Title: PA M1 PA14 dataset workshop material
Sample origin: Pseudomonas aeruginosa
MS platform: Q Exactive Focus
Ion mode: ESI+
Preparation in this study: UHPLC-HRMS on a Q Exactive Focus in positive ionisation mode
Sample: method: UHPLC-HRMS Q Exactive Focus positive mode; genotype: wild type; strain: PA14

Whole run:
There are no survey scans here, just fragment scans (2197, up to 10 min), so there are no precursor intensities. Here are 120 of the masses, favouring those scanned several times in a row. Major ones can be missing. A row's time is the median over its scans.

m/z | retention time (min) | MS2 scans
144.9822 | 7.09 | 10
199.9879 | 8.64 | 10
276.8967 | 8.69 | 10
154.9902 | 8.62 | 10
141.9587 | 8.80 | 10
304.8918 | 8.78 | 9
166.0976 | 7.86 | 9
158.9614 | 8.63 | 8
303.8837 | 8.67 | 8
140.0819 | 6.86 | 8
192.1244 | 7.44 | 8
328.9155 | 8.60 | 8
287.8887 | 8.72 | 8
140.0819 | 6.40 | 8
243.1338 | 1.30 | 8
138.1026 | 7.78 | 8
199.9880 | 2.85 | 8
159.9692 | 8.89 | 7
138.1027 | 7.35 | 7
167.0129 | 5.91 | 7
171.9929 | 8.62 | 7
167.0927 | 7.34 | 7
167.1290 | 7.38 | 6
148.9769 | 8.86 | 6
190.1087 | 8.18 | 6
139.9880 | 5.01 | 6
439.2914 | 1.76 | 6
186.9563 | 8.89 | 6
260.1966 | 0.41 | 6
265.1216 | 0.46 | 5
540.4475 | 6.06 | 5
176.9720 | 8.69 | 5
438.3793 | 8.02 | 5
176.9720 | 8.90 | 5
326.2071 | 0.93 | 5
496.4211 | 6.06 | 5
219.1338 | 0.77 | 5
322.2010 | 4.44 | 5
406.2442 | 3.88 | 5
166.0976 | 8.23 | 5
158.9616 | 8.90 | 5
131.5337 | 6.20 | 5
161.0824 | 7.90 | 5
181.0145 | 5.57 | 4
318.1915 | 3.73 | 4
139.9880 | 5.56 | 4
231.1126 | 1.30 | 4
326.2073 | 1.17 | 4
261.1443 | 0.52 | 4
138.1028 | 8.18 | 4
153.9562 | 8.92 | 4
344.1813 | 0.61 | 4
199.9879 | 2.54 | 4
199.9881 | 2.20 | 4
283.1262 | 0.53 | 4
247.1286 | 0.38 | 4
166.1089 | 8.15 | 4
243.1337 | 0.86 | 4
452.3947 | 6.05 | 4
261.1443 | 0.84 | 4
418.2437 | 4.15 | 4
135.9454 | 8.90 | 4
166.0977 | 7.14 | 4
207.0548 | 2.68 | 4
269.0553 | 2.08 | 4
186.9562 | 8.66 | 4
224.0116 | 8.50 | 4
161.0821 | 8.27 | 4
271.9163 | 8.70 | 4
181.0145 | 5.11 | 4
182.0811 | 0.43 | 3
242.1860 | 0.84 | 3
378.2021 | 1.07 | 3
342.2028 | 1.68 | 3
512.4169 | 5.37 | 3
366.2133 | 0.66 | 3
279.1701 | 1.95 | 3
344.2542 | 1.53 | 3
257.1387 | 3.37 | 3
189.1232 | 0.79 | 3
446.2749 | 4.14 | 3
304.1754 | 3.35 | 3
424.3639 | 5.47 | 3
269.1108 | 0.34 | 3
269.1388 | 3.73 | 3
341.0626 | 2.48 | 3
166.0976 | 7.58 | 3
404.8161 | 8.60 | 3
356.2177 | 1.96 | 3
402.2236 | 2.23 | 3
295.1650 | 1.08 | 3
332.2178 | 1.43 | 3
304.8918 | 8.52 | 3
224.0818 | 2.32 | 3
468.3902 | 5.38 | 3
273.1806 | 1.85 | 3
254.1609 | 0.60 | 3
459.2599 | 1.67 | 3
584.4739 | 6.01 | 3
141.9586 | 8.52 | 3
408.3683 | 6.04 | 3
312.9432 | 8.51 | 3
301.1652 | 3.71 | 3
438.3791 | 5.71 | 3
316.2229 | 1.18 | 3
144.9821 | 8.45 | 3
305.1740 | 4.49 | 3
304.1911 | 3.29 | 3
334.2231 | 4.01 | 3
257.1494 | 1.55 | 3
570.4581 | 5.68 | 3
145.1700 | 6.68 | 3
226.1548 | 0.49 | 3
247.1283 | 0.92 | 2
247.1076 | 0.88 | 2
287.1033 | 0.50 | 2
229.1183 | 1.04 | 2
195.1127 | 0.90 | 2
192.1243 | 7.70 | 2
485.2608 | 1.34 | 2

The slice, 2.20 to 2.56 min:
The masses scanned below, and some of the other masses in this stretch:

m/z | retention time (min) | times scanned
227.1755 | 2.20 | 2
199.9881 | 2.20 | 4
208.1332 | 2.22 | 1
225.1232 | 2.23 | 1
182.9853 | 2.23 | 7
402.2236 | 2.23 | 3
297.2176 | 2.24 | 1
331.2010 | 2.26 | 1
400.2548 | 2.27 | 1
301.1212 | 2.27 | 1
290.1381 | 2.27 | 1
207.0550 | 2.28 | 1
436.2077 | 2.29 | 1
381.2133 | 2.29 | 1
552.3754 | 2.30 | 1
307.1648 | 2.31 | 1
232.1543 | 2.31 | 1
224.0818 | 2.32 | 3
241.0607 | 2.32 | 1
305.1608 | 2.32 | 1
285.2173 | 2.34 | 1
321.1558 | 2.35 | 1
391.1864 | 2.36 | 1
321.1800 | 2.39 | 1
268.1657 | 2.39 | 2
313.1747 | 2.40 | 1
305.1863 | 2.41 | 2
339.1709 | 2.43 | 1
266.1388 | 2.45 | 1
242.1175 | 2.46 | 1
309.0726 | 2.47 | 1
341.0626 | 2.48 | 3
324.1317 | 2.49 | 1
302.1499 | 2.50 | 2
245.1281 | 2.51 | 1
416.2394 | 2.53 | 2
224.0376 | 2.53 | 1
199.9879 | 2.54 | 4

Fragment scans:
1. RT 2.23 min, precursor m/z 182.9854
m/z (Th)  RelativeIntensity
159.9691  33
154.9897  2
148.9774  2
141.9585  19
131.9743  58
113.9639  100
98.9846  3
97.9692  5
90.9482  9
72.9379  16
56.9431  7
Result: Reads as inorganic or metal-containing ion.

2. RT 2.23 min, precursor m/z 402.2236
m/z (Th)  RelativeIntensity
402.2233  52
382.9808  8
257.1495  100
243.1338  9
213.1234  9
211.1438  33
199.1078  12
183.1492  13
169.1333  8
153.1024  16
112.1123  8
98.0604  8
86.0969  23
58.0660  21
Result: Ion C18H32N3O7+, likely [M+H]+ of C18H31N3O7; structure open. Class: Carboxylic acids and derivatives.
Annotated peaks:
  402.2233: C18H32N3O7+ precursor
  257.1495: C12H21N2O4+
  243.1338: C11H19N2O4+
  213.1234: C10H17N2O3+
  211.1438: C11H19N2O2+
  199.1078: C9H15N2O3+
  183.1492: C10H19N2O+
  169.1333: C9H17N2O+
  153.1024: C8H13N2O+
  112.1123: C7H14N+
  98.0604: C5H8NO+
  86.0969: C5H12N+
  58.0660: C3H8N+

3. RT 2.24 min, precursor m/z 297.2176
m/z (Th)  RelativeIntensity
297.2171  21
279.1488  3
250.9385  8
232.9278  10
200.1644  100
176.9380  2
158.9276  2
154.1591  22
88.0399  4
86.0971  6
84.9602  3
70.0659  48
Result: Composition C16H29N2O3+; not identified further.
Annotated peaks:
  297.2171: C16H29N2O3+ precursor
  200.1644: C11H22NO2+ (loss of C5H7NO)
  154.1591: C10H20N+
  88.0399: C3H6NO2+
  86.0971: C5H12N+
  70.0659: C4H8N+

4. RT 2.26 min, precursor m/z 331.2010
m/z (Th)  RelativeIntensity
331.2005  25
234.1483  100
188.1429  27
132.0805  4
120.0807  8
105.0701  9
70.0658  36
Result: Composition C19H27N2O3+; not identified further. Class: Carboxylic acids and derivatives.
Annotated peaks:
  331.2005: C19H27N2O3+ precursor
  234.1483: C14H20NO2+ (loss of C5H7NO)
  188.1429: C13H18N+
  120.0807: C8H10N+
  105.0701: C8H9+
  70.0658: C4H8N+

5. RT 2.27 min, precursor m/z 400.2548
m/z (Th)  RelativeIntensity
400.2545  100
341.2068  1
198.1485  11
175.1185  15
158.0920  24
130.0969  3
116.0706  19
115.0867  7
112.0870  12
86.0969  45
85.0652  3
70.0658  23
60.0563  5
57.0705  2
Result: Ion C18H34N5O5+, likely [M+H]+ of C18H33N5O5; structure open. Class: Carboxylic acids and derivatives.
Annotated peaks:
  400.2545: C18H34N5O5+ precursor
  198.1485: C11H20NO2+
  175.1185: C6H15N4O2+
  158.0920: C6H12N3O2+
  130.0969: C5H12N3O+
  116.0706: C5H10NO2+
  115.0867: C5H11N2O+
  112.0870: C5H10N3+
  86.0969: C5H12N+
  85.0652: C5H9O+
  70.0658: C4H8N+
  57.0705: C4H9+

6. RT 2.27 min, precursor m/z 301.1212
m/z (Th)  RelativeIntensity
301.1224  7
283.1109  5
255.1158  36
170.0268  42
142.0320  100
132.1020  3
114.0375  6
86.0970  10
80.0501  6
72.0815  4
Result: Ion C13H21N2O4S+, likely [M+H]+ of C13H20N2O4S; structure open. Class: Carboxylic acids and derivatives.
Annotated peaks:
  301.1224: C13H21N2O4S+ precursor
  283.1109: C13H19N2O3S+ (loss of H2O)
  255.1158: C12H19N2O2S+ (loss of CH2O2)
  170.0268: C7H8NO2S+
  142.0320: C6H8NOS+
  114.0375: C5H8NS+
  86.0970: C5H12N+
  80.0501: C5H6N+

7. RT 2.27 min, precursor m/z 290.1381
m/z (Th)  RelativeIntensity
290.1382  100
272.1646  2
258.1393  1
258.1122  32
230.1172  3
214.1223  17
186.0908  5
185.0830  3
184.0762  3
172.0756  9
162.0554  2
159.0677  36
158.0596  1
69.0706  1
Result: Composition C16H20NO4+; not identified further.
Annotated peaks:
  290.1382: C16H20NO4+ precursor
  258.1122: C15H16NO3+ (loss of CH4O)
  230.1172: C14H16NO2+ (loss of C2H4O2)
  214.1223: C14H16NO+ (loss of C2H4O3)
  186.0908: C12H12NO+
  184.0762: C12H10NO+
  172.0756: C11H10NO+
  162.0554: C9H8NO2+
  159.0677: C10H9NO+•

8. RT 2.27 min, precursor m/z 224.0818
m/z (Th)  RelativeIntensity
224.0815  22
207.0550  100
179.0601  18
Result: [M+H]+ of C13H9N3O, probably phenazine-1-carboxamide, NC(=O)c1cccc2nc3ccccc3nc12. Class: Diazanaphthalenes.
Chance of each structure for C13H9N3O [M+H]+:
  phenazine-1-carboxamide, NC(=O)c1cccc2nc3ccccc3nc12 0.85
  something else 0.15
Annotated peaks:
  224.0815: C13H10N3O+ precursor
  207.0550: C13H7N2O+ (loss of NH3)
  179.0601: C12H7N2+ (loss of CH3NO)

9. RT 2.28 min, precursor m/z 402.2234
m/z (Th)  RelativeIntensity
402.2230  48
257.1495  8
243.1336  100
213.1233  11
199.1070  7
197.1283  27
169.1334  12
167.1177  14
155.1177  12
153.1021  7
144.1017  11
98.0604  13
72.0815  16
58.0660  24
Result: Ion C18H32N3O7+, likely [M+H]+ of C18H31N3O7; structure open. Class: Carboxylic acids and derivatives.
Annotated peaks:
  402.2230: C18H32N3O7+ precursor
  257.1495: C12H21N2O4+
  243.1336: C11H19N2O4+
  213.1233: C10H17N2O3+
  199.1070: C9H15N2O3+
  197.1283: C10H17N2O2+
  169.1334: C9H17N2O+
  167.1177: C9H15N2O+
  155.1177: C8H15N2O+
  153.1021: C8H13N2O+
  144.1017: C7H14NO2+
  98.0604: C5H8NO+
  72.0815: C4H10N+
  58.0660: C3H8N+

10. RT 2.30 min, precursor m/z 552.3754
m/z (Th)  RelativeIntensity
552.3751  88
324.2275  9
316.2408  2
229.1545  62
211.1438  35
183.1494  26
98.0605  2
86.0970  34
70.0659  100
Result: Ion C28H50N5O6+, likely [M+H]+ of C28H49N5O6; structure open. Class: Carboxylic acids and derivatives.
Chance of each structure for C28H49N5O6 [M+H]+:
  CC(C)CC(N)C(=O)N1CCCC1C(=O)NC(CC(C)C)C(=O)N1CCCC1C(=O)NC(CC(C)C)C(=O)O 0.22
  CCC(C)C(N)C(=O)N1CCCC1C(=O)NC(C(=O)N1CCCC1C(=O)NC(C(=O)O)C(C)CC)C(C)CC (in silico) 0.14
  something else 0.64
Annotated peaks:
  552.3751: C28H50N5O6+ precursor
  324.2275: C17H30N3O3+
  229.1545: C11H21N2O3+
  211.1438: C11H19N2O2+
  183.1494: C10H19N2O+
  86.0970: C5H12N+
  70.0659: C4H8N+

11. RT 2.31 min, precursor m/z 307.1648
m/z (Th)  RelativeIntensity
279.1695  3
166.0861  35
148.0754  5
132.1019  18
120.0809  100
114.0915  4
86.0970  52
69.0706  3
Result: Ion C16H23N2O4+, likely [M+H]+ of C16H22N2O4; structure open. Class: Carboxylic acids and derivatives.
Annotated peaks:
  166.0861: C9H12NO2+
  148.0754: C9H10NO+
  132.1019: C6H14NO2+
  120.0809: C8H10N+
  114.0915: C6H12NO+
  86.0970: C5H12N+

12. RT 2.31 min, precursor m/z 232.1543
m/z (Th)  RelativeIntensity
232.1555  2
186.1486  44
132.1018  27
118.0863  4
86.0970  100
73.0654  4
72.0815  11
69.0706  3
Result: Composition C11H22NO4+; not identified further. Class: Carboxylic acids and derivatives.
Annotated peaks:
  232.1555: C11H22NO4+ precursor
  186.1486: C10H20NO2+ (loss of CH2O2)
  132.1018: C6H14NO2+
  118.0863: C5H12NO2+
  86.0970: C5H12N+
  72.0815: C4H10N+

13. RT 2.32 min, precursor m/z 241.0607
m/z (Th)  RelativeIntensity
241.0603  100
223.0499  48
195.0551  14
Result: Ion C13H9N2O3+, likely [M+H]+ of C13H8N2O3; structure open.
Annotated peaks:
  241.0603: C13H9N2O3+ precursor
  223.0499: C13H7N2O2+ (loss of H2O)
  195.0551: C12H7N2O+ (loss of CH2O2)

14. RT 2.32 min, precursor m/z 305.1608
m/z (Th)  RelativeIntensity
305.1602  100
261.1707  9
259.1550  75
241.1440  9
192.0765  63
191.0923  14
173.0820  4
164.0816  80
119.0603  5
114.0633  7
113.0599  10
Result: Tentative composition C15H21N4O3+.
Annotated peaks:
  305.1602: C15H21N4O3+ precursor
  261.1707: C14H21N4O+ (loss of CO2)
  259.1550: C14H19N4O+ (loss of CH2O2)
  241.1440: C14H17N4+ (loss of CH2O2 + H2O)
  192.0765: C9H10N3O2+
  191.0923: C9H11N4O+
  173.0820: C9H9N4+
  164.0816: C8H10N3O+
  119.0603: C7H7N2+
  113.0599: C6H9O2+

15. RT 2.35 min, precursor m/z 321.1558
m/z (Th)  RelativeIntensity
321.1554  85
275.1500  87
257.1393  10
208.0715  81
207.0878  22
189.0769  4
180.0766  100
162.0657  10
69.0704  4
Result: Ion C15H21N4O4+, likely [M+H]+ of C15H20N4O4; structure open. Class: Carboxylic acids and derivatives.
Chance of each structure for C15H20N4O4 [M+H]+:
  CCC(C)C(NC(=O)c1cc(=O)c2c(C)nn(C)c2[nH]1)C(=O)O (in silico) 0.10
  CCC(C)C(NC(=O)c1cc(C)nc2c1c(=O)[nH]n2C)C(=O)O (in silico) 0.05
  something else 0.85
Annotated peaks:
  321.1554: C15H21N4O4+ precursor
  275.1500: C14H19N4O2+ (loss of CH2O2)
  257.1393: C14H17N4O+ (loss of CH2O2 + H2O)
  208.0715: C9H10N3O3+
  207.0878: C9H11N4O2+
  189.0769: C9H9N4O+
  180.0766: C8H10N3O2+
  162.0657: C8H8N3O+
  69.0704: C5H9+

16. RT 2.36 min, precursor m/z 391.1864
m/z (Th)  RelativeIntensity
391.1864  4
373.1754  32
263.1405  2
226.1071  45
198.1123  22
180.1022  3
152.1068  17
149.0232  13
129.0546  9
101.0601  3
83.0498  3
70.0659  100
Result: Ion C20H27N2O6+, likely [M+H]+ of C20H26N2O6; structure open.
Annotated peaks:
  391.1864: C20H27N2O6+ precursor
  373.1754: C20H25N2O5+ (loss of H2O)
  226.1071: C11H16NO4+
  198.1123: C10H16NO3+
  152.1068: C9H14NO+
  149.0232: C8H5O3+
  129.0546: C6H9O3+
  70.0659: C4H8N+

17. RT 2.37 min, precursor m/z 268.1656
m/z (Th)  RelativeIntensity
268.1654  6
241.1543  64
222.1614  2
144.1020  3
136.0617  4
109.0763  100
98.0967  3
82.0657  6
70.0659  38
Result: Ion C13H22N3O3+, likely [M+H]+ of C13H21N3O3; structure open.
Chance of each structure for C13H21N3O3 [M+H]+:
  CC(C)CC(NC(=O)C1CCCN1CC#N)C(=O)O (in silico) 0.13
  something else 0.87
Annotated peaks:
  268.1654: C13H22N3O3+ precursor
  241.1543: C12H21N2O3+ (loss of HCN)
  109.0763: C6H9N2+
  82.0657: C5H8N+
  70.0659: C4H8N+

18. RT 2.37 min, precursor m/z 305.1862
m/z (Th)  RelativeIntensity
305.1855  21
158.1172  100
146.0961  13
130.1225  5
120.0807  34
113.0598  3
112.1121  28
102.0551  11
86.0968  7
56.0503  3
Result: Composition C17H25N2O3+; not identified further.
Chance of each structure for C17H24N2O3 [M+H]+:
  CC(C)CC(NC(C)C(=O)N1CCc2ccccc21)C(=O)O (in silico) 0.07
  Ethylaminobenzylmethylcarbonyl group, CCCCC(C(=O)O)N1CCNC(Cc2ccccc2)C1=O 0.07
  something else 0.86
Annotated peaks:
  305.1855: C17H25N2O3+ precursor
  158.1172: C8H16NO2+
  146.0961: C10H12N+
  130.1225: C7H16NO+
  120.0807: C8H10N+
  112.1121: C7H14N+
  102.0551: C4H8NO2+
  86.0968: C5H12N+

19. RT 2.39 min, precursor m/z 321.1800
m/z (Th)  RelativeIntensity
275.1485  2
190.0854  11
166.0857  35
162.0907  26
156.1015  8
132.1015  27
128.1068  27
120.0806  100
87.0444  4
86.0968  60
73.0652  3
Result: Ion C17H25N2O4+, likely [M+H]+ of C17H24N2O4; structure open.
Chance of each structure for C17H24N2O4 [M+H]+:
  CC(=O)NC(Cc1ccccc1)C(=O)NC(CC(C)C)C(=O)O 0.45
  CC(=O)NC(CC(C)C)C(=O)NC(Cc1ccccc1)C(=O)O 0.09
  something else 0.46
Annotated peaks:
  190.0854: C11H12NO2+
  166.0857: C9H12NO2+
  162.0907: C10H12NO+
  156.1015: C8H14NO2+
  132.1015: C6H14NO2+
  128.1068: C7H14NO+
  120.0806: C8H10N+
  86.0968: C5H12N+

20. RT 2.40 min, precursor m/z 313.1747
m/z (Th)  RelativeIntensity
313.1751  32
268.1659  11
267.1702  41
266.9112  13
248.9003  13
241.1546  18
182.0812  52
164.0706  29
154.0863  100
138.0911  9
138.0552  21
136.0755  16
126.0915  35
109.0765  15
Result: Ion C15H25N2O5+, likely [M+H]+ of C15H24N2O5; structure open. Class: Carboxylic acids and derivatives.
Annotated peaks:
  313.1751: C15H25N2O5+ precursor
  267.1702: C14H23N2O3+ (loss of CH2O2)
  241.1546: C12H21N2O3+ (loss of C3H4O2)
  182.0812: C9H12NO3+
  164.0706: C9H10NO2+
  154.0863: C8H12NO2+
  138.0911: C8H12NO+
  138.0552: C7H8NO2+
  136.0755: C8H10NO+
  126.0915: C7H12NO+
  109.0765: C6H9N2+

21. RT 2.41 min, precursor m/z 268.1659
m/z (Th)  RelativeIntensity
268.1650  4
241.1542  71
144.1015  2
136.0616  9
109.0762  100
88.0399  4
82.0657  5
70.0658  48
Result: Ion C13H22N3O3+, likely [M+H]+ of C13H21N3O3; structure open.
Chance of each structure for C13H21N3O3 [M+H]+:
  CC(C)CC(NC(=O)C1CCCN1CC#N)C(=O)O (in silico) 0.13
  something else 0.87
Annotated peaks:
  268.1650: C13H22N3O3+ precursor
  241.1542: C12H21N2O3+ (loss of HCN)
  109.0762: C6H9N2+
  88.0399: C3H6NO2+
  82.0657: C5H8N+
  70.0658: C4H8N+

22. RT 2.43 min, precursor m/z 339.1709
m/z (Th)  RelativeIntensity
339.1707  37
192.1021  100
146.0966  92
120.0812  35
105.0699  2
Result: Composition C20H23N2O3+; not identified further. Class: Carboxylic acids and derivatives.
Chance of each structure for C20H22N2O3 [M+H]+:
  CC(NC(Cc1ccccc1)C(=O)O)C(=O)N1CCc2ccccc21 (in silico) 0.13
  something else 0.87
Annotated peaks:
  339.1707: C20H23N2O3+ precursor
  192.1021: C11H14NO2+
  146.0966: C10H12N+
  120.0812: C8H10N+

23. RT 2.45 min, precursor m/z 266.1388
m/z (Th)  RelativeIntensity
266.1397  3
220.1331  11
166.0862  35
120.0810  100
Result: Composition C14H20NO4+; not identified further.
Annotated peaks:
  266.1397: C14H20NO4+ precursor
  220.1331: C13H18NO2+ (loss of CH2O2)
  166.0862: C9H12NO2+
  120.0810: C8H10N+

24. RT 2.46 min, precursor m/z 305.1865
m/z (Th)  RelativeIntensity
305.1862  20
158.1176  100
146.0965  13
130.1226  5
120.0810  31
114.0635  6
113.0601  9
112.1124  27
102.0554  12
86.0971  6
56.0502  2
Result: Composition C17H25N2O3+; not identified further. Class: Carboxylic acids and derivatives.
Chance of each structure for C17H24N2O3 [M+H]+:
  CC(C)CC(NC(C)C(=O)N1CCc2ccccc21)C(=O)O (in silico) 0.07
  Ethylaminobenzylmethylcarbonyl group, CCCCC(C(=O)O)N1CCNC(Cc2ccccc2)C1=O 0.07
  something else 0.86
Annotated peaks:
  305.1862: C17H25N2O3+ precursor
  158.1176: C8H16NO2+
  146.0965: C10H12N+
  130.1226: C7H16NO+
  120.0810: C8H10N+
  113.0601: C6H9O2+
  112.1124: C7H14N+
  102.0554: C4H8NO2+
  86.0971: C5H12N+

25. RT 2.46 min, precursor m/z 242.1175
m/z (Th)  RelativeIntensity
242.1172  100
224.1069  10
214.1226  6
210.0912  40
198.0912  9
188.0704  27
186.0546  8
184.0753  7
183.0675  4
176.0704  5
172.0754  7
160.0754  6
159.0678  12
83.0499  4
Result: Composition C15H16NO2+; not identified further.
Annotated peaks:
  242.1172: C15H16NO2+ precursor
  224.1069: C15H14NO+ (loss of H2O)
  214.1226: C14H16NO+ (loss of CO)
  210.0912: C14H12NO+ (loss of CH4O)
  198.0912: C13H12NO+ (loss of C2H4O)
  188.0704: C11H10NO2+ (loss of C4H6)
  186.0546: C11H8NO2+ (loss of C4H8)
  184.0753: C12H10NO+ (loss of C3H6O)
  183.0675: C12H9NO+•
  176.0704: C10H10NO2+ (loss of C5H6)
  172.0754: C11H10NO+ (loss of C4H6O)
  160.0754: C10H10NO+ (loss of C5H6O)
  159.0678: C10H9NO+•
  83.0499: C5H7O+

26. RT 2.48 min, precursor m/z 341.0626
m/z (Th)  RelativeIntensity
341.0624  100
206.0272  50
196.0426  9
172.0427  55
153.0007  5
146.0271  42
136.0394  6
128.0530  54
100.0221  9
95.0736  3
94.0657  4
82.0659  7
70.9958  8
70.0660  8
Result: Ion C14H17N2O4S2+, likely [M+H]+ of C14H16N2O4S2; structure open. Class: Carboxylic acids and derivatives.
Annotated peaks:
  341.0624: C14H17N2O4S2+ precursor
  206.0272: C10H8NO2S+
  196.0426: C9H10NO2S+
  172.0427: C7H10NO2S+
  153.0007: C7H5O2S+
  146.0271: C5H8NO2S+
  136.0394: C7H6NO2+
  128.0530: C6H10NS+
  100.0221: C4H6NS+
  94.0657: C6H8N+
  82.0659: C5H8N+
  70.9958: C3H3S+
  70.0660: C4H8N+

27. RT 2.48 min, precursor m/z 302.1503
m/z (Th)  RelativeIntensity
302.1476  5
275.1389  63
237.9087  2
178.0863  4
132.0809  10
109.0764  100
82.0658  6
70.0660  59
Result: Ion C16H20N3O3+, likely [M+H]+ of C16H19N3O3; structure open.
Chance of each structure for C16H19N3O3 [M+H]+:
  N#CCN1CCCC1C(=O)NC(Cc1ccccc1)C(=O)O (in silico) 0.20
  something else 0.80
Annotated peaks:
  302.1476: C16H20N3O3+ precursor
  275.1389: C15H19N2O3+ (loss of HCN)
  132.0809: C9H10N+
  109.0764: C6H9N2+
  82.0658: C5H8N+
  70.0660: C4H8N+

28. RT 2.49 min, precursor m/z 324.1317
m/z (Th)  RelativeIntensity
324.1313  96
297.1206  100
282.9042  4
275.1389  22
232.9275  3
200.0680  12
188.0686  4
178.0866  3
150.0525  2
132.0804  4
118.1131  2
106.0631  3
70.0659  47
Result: Appears at about the same time as scan 27, and the two masses fit one molecule, C16H19N3O3, as [M+H]+ there and [M+Na]+ here. That would make the ion C16H19N3NaO3+.
Annotated peaks:
  324.1313: C16H19N3NaO3+ precursor
  297.1206: C15H18N2NaO3+ (loss of HCN)
  275.1389: C15H19N2O3+ (loss of CNNa)
  200.0680: C10H11NNaO2+
  132.0804: C9H10N+
  70.0659: C4H8N+

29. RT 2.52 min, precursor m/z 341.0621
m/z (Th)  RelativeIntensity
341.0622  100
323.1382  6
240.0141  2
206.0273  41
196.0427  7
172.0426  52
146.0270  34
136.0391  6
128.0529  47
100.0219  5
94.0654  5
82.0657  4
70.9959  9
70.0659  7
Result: Ion C14H17N2O4S2+, likely [M+H]+ of C14H16N2O4S2; structure open. Class: Carboxylic acids and derivatives.
Annotated peaks:
  341.0622: C14H17N2O4S2+ precursor
  240.0141: C10H10NO2S2+
  206.0273: C10H8NO2S+
  196.0427: C9H10NO2S+
  172.0426: C7H10NO2S+
  146.0270: C5H8NO2S+
  136.0391: C7H6NO2+
  128.0529: C6H10NS+
  100.0219: C4H6NS+
  94.0654: C6H8N+
  82.0657: C5H8N+
  70.9959: C3H3S+
  70.0659: C4H8N+

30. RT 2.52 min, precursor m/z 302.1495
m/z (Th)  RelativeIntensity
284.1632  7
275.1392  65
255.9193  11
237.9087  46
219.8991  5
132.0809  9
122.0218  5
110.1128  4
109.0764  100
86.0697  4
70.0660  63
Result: Ion C16H20N3O3+, likely [M+H]+ of C16H19N3O3; structure open. Class: Carboxylic acids and derivatives. This ion alone may not settle the call.
Annotated peaks:
  275.1392: C15H19N2O3+ (loss of HCN)
  132.0809: C9H10N+
  109.0764: C6H9N2+
  70.0660: C4H8N+

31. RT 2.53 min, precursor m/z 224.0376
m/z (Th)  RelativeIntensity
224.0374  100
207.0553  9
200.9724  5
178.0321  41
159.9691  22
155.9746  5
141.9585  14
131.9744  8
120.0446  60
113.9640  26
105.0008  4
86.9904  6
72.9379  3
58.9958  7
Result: [M+H]+ of C10H9NO3S: Dihydroaeruginoic acid, O=C(O)C1CSC(c2ccccc2O)=N1. Class: Carboxylic acids and derivatives.
Chance of each structure for C10H9NO3S [M+H]+:
  Dihydroaeruginoic acid, O=C(O)C1CSC(c2ccccc2O)=N1 0.91
  something else 0.09
Annotated peaks:
  224.0374: C10H10NO3S+ precursor
  178.0321: C9H8NOS+ (loss of CH2O2)
  141.9585: C4NO3S+ (loss of C6H10)
  131.9744: C3H2NO3S+ (loss of C7H8)
  120.0446: C7H6NO+
  113.9640: C3NO2S+
  105.0008: C3H5O2S+
  86.9904: C3H3OS+
  58.9958: C2H3S+

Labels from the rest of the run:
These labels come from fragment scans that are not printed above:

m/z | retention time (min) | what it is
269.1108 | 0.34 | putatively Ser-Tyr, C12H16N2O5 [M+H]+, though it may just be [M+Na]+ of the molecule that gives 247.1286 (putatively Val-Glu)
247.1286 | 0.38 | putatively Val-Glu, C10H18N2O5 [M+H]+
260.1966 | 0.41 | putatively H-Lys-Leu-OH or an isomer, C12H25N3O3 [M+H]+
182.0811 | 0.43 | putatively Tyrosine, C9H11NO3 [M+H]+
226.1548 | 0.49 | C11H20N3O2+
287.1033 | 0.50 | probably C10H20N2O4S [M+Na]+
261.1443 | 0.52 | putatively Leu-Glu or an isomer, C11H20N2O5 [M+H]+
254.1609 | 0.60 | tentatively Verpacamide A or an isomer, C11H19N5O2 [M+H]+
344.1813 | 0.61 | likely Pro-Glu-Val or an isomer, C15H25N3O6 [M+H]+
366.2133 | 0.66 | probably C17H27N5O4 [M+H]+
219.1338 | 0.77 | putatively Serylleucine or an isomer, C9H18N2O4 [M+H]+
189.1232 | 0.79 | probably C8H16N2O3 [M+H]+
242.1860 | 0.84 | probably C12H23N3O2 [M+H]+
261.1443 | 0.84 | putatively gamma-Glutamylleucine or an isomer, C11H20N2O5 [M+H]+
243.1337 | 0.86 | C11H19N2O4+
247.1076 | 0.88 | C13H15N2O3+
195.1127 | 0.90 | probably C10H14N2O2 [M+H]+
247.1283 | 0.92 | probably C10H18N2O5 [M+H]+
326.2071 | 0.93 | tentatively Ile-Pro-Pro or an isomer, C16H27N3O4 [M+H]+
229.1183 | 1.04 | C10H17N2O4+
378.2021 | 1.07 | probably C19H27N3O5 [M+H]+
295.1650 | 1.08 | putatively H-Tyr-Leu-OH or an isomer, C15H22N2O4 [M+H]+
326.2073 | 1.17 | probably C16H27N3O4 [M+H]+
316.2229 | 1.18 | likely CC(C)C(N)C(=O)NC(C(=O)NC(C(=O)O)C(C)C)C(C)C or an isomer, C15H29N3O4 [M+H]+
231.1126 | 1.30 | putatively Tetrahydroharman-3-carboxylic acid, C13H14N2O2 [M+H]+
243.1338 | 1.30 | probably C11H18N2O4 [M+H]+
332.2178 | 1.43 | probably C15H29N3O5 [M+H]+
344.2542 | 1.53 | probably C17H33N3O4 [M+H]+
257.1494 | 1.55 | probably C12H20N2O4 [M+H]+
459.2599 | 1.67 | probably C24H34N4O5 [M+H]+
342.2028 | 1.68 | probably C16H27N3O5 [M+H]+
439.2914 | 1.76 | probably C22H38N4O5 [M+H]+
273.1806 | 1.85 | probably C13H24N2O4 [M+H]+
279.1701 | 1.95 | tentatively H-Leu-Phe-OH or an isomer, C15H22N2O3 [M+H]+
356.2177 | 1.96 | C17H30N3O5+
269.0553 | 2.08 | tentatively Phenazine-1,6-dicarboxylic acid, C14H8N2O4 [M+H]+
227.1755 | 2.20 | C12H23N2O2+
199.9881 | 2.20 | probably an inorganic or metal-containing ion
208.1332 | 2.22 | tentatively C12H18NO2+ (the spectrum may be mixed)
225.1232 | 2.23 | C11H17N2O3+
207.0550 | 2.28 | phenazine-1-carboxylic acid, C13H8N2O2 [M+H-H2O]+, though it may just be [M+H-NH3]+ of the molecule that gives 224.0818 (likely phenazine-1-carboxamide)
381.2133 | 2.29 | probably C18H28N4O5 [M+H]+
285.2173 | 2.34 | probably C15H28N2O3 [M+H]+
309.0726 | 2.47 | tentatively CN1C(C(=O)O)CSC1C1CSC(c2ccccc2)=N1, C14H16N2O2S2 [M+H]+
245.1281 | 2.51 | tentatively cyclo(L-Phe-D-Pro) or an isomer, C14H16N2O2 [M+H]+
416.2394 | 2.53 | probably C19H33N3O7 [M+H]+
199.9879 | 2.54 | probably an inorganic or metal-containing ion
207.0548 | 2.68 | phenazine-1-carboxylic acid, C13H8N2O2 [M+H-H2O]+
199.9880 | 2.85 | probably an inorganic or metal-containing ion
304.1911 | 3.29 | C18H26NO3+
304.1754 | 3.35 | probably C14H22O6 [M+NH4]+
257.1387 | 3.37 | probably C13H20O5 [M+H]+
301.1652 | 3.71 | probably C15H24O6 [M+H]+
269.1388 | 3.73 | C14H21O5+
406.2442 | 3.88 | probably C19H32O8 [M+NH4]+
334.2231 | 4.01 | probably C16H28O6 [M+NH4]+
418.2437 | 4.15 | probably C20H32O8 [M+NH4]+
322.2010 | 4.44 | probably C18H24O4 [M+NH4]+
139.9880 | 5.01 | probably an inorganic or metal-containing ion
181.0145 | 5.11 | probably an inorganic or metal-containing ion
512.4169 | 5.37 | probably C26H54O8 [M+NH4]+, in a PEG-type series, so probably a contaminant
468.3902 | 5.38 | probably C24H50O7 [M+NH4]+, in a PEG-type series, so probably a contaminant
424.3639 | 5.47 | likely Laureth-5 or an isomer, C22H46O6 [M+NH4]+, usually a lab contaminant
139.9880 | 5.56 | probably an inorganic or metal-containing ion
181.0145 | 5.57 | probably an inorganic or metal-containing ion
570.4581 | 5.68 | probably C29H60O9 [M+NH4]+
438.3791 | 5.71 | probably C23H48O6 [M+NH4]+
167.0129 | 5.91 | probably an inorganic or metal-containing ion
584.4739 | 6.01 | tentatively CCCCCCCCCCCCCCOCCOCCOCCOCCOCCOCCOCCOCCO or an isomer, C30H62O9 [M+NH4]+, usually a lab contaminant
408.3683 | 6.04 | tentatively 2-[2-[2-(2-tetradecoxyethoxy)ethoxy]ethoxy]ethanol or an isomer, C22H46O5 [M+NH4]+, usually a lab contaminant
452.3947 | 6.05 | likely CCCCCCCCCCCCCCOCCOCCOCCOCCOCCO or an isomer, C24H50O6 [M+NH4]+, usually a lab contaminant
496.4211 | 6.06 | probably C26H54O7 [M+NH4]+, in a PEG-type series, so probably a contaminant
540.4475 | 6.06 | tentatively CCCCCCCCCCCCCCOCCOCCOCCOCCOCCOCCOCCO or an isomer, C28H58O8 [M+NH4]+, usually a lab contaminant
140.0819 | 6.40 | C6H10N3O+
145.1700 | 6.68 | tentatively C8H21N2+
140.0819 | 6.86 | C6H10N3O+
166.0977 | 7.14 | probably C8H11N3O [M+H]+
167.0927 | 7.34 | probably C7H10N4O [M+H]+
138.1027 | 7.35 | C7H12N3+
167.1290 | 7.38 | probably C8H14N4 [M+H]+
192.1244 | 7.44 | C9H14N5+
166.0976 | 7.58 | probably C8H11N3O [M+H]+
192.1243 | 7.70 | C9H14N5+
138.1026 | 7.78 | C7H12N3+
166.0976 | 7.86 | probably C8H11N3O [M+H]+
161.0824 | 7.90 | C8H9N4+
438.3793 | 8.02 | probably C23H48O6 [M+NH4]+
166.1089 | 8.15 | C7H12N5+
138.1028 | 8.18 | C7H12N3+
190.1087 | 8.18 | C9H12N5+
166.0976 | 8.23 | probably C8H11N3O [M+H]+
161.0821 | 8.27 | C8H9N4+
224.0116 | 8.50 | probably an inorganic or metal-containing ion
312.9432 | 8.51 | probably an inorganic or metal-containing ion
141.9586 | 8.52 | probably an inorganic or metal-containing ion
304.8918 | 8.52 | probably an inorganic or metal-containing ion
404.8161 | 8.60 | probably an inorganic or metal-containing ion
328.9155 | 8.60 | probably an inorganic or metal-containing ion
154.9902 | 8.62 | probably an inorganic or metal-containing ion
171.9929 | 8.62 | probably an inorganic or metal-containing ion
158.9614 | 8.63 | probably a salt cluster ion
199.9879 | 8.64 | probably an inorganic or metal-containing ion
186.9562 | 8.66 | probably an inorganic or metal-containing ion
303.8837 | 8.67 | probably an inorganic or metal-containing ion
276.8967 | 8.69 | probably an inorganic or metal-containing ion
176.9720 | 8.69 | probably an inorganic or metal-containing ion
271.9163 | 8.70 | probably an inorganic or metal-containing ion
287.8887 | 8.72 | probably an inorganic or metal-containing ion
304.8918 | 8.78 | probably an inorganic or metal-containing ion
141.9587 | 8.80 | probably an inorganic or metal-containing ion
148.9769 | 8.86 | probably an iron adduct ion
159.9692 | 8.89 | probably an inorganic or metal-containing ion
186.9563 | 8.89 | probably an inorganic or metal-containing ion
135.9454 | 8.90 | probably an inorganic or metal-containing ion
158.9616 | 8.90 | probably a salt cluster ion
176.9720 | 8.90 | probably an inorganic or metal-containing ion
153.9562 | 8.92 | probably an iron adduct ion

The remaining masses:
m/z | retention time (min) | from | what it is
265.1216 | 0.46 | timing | probably [M+H]+ of the molecule that gives 287.1033 (C10H20N2O4S)
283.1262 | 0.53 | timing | probably [M+Na]+ of the molecule that gives 261.1443 (putatively Leu-Glu or an isomer)
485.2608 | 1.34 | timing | probably [2M+H]+ of the molecule that gives 243.1338 (C11H18N2O4)
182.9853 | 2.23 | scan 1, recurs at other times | probably an inorganic or metal-containing ion (perhaps background, or a peak's tail)
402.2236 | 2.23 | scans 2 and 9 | probably C18H31N3O7 [M+H]+
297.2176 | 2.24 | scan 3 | C16H29N2O3+
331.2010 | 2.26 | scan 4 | C19H27N2O3+
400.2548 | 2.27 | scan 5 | probably C18H33N5O5 [M+H]+
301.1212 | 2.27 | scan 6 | probably C13H20N2O4S [M+H]+
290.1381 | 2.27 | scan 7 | C16H20NO4+
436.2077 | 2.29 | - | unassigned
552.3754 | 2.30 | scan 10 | probably C28H49N5O6 [M+H]+
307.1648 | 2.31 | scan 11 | probably C16H22N2O4 [M+H]+
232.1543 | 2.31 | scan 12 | C11H22NO4+
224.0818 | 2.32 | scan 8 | likely phenazine-1-carboxamide, C13H9N3O [M+H]+
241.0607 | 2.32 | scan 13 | probably C13H8N2O3 [M+H]+
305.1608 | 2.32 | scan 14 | tentatively C15H21N4O3+
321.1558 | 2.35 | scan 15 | probably C15H20N4O4 [M+H]+
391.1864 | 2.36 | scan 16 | probably C20H26N2O6 [M+H]+
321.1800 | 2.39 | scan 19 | probably C17H24N2O4 [M+H]+
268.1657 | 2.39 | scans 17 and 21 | probably C13H21N3O3 [M+H]+
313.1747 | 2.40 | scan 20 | probably C15H24N2O5 [M+H]+
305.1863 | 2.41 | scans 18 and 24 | C17H25N2O3+
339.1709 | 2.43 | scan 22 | C20H23N2O3+
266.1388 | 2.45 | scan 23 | C14H20NO4+
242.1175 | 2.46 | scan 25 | C15H16NO2+
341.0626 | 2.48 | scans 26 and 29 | probably C14H16N2O4S2 [M+H]+
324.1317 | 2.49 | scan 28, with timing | probably [M+Na]+ of the molecule that gives 302.1499 (C16H19N3O3)
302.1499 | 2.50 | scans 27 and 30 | probably C16H19N3O3 [M+H]+
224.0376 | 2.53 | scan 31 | Dihydroaeruginoic acid, C10H9NO3S [M+H]+
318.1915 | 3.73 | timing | probably [M+NH4]+ of the molecule that gives 301.1652 (C15H24O6)
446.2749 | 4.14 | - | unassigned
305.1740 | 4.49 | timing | probably [M+H]+ of the molecule that gives 322.2010 (C18H24O4)
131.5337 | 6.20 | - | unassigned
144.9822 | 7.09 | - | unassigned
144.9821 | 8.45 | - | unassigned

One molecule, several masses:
- At 0.50 min, 2 masses probably come from one molecule, C10H20N2O4S: 287.1033 [M+Na]+ and 265.1216 [M+H]+.
- At 0.52 min, 2 masses probably come from one molecule, putatively Leu-Glu or an isomer (C11H20N2O5): 261.1443 [M+H]+ and 283.1262 [M+Na]+.
- At 1.30 min, 2 masses probably come from one molecule, C11H18N2O4: 243.1338 [M+H]+ and 485.2608 [2M+H]+.
- At 2.50 min, 2 masses probably come from one molecule, C16H19N3O3: 302.1499 [M+H]+ and 324.1317 [M+Na]+.
- At 3.71 min, 2 masses probably come from one molecule, C15H24O6: 301.1652 [M+H]+ and 318.1915 [M+NH4]+.
- At 4.44 min, 2 masses probably come from one molecule, C18H24O4: 322.2010 [M+NH4]+ and 305.1740 [M+H]+.